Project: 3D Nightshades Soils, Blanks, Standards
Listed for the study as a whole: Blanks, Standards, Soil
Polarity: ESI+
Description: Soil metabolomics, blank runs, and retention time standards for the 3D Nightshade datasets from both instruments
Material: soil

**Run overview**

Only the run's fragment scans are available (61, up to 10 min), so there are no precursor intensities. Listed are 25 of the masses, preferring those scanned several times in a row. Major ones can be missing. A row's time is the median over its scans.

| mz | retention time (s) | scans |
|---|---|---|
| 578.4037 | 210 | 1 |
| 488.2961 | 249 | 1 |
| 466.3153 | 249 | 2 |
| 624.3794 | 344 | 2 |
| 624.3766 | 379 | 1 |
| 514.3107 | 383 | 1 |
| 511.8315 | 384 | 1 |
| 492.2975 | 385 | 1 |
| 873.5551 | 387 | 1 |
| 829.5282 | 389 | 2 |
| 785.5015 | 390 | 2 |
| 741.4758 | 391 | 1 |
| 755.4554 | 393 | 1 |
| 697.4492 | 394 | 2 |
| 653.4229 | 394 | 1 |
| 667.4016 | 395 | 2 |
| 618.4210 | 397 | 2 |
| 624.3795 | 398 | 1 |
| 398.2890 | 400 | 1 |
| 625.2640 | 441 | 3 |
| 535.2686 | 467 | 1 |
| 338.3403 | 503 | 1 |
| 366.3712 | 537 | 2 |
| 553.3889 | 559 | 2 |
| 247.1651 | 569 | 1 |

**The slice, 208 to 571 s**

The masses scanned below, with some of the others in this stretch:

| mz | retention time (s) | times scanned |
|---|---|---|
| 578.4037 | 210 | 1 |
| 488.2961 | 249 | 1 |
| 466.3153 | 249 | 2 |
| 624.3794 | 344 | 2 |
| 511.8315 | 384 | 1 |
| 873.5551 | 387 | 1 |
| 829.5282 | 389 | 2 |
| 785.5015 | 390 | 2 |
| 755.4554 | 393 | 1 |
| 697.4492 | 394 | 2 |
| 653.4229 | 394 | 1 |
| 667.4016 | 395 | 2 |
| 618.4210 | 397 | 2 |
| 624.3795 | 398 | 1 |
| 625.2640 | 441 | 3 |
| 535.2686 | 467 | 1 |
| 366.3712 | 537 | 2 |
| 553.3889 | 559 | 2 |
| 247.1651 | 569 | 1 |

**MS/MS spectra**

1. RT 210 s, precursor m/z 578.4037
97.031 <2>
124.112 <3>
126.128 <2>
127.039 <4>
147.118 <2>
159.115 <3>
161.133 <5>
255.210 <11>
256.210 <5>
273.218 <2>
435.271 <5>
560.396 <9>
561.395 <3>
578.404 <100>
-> Precursor loses H2O to 560.396. Fragments: 560.396 C33H54NO6+, 255.210 C19H27+, 161.133 C12H17+. [M+H]+ of C33H55NO7; probably CC1CCC2(NC1)OC1CC3C4CCC5CC(OC6OC(CO)C(O)C(O)C6O)CCC5(C)C4CCC3(C)C1C2C or a near isomer. Likely class: Steroids and steroid derivatives.

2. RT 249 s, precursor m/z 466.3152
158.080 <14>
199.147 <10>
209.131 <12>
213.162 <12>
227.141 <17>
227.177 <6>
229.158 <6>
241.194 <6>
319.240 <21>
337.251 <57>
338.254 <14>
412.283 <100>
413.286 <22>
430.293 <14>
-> Neutral formula C26H43NO6 ([M+H]+); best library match glycocholic acid, SMILES CC(CCC(=O)NCC(=O)O)C1CCC2C3C(O)CC4CC(O)CCC4(C)C3CC(O)C12C.

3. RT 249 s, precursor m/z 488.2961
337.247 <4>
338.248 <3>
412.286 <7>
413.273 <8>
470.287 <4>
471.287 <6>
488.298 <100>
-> Comes out with scan 2, and together they fit one molecule, C26H43NO6, as [M+H]+ there and [M+Na]+ here. Precursor loses H2O to 470.287. Peaks explained: 470.287 C26H41NNaO5+, 337.247 C22H34NaO+. Tentatively glycocholic acid, CC(CCC(=O)NCC(=O)O)C1CCC2C3C(O)CC4CC(O)CCC4(C)C3CC(O)C12C (C26H43NO6, [M+Na]+). Likely class: Steroids and steroid derivatives.
Ranked candidates for C26H43NO6 [M+Na]+:
  0.58 glycocholic acid, CC(CCC(=O)NCC(=O)O)C1CCC2C3C(O)CC4CC(O)CCC4(C)C3CC(O)C12C
  0.04 CC(CCC(=O)NCC(=O)O)C1CCC2C3CC(O)C4CC(O)CCC4(C)C3CC(O)C12C
  0.38 none of these

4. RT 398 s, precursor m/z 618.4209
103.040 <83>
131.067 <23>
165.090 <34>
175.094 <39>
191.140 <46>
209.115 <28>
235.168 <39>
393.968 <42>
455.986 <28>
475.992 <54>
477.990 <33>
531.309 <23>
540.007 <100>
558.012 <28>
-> Ion formula probably C32H60NO10+. This spectrum alone may not be enough to confirm it. Much of the strong signal is not assigned to this ion.

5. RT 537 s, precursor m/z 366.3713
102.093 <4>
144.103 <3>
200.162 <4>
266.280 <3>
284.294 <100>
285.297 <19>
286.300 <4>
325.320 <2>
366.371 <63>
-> Ion C24H48NO+, likely [M+H]+ of C24H47NO; structure open. This scan alone may not settle the call.
Ranked candidates for C24H47NO [M+H]+:
  0.42 N-cyclohexyloctadecanamide, CCCCCCCCCCCCCCCCCC(=O)NC1CCCCC1
  0.03 2-heptadecyl-4,6,6-trimethyl-4,5-dihydro-1,3-oxazine, CCCCCCCCCCCCCCCCCC1=NC(C)CC(C)(C)O1
  0.55 none of these

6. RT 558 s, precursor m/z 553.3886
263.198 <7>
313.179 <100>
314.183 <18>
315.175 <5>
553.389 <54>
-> Ion C30H58NaO5S+, likely [M+Na]+ of C30H58O5S; structure open.
Ranked candidates for C30H58O5S [M+Na]+:
  0.37 Didodecyl 3,3'-sulphinylbispropionate, CCCCCCCCCCCCOC(=O)CC[S+]([O-])CCC(=O)OCCCCCCCCCCCC
  0.63 none of these

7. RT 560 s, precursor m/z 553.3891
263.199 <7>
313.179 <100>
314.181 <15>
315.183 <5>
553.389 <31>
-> Ion C30H58NaO5S+, likely [M+Na]+ of C30H58O5S; structure open.
Ranked candidates for C30H58O5S [M+Na]+:
  0.37 Didodecyl 3,3'-sulphinylbispropionate, CCCCCCCCCCCCOC(=O)CC[S+]([O-])CCC(=O)OCCCCCCCCCCCC
  0.63 none of these

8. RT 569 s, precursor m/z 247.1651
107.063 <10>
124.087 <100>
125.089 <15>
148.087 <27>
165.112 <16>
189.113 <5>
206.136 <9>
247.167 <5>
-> Fragment formulas: 189.113 C10H13N4+, 165.112 C8H13N4+, 148.087 C8H10N3+, 124.087 C6H10N3+. Ion formula probably C12H19N6+.

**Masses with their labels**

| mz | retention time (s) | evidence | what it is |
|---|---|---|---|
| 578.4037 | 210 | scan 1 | likely CC1CCC2(NC1)OC1CC3C4CCC5CC(OC6OC(CO)C(O)C(O)C6O)CCC5(C)C4CCC3(C)C1C2C or an isomer, C33H55NO7 [M+H]+ |
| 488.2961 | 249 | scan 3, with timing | probably [M+Na]+ of the molecule that gives 466.3153 (putatively glycocholic acid) |
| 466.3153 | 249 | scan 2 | putatively glycocholic acid, C26H43NO6 [M+H]+ |
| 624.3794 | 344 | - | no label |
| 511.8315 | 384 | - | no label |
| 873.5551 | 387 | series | likely a PEG-type polymer or detergent, in a series with steps of C2H4O |
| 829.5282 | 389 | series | likely a PEG-type polymer or detergent, in a series with steps of C2H4O |
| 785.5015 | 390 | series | likely a PEG-type polymer or detergent, in a series with steps of C2H4O |
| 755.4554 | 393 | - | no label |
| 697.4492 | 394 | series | likely a PEG-type polymer or detergent, in a series with steps of C2H4O |
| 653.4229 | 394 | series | likely a PEG-type polymer or detergent, in a series with steps of C2H4O |
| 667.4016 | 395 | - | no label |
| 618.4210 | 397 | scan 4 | tentatively C32H60NO10+ (the spectrum may be mixed) |
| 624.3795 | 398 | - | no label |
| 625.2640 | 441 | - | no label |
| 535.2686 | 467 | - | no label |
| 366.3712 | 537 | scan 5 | probably C24H47NO [M+H]+ |
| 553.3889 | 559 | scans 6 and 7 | probably C30H58O5S [M+Na]+ |
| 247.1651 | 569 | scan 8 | tentatively C12H19N6+ |

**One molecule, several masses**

- At 249 s, 2 masses probably come from one molecule, putatively glycocholic acid (C26H43NO6): 466.3153 [M+H]+ and 488.2961 [M+Na]+.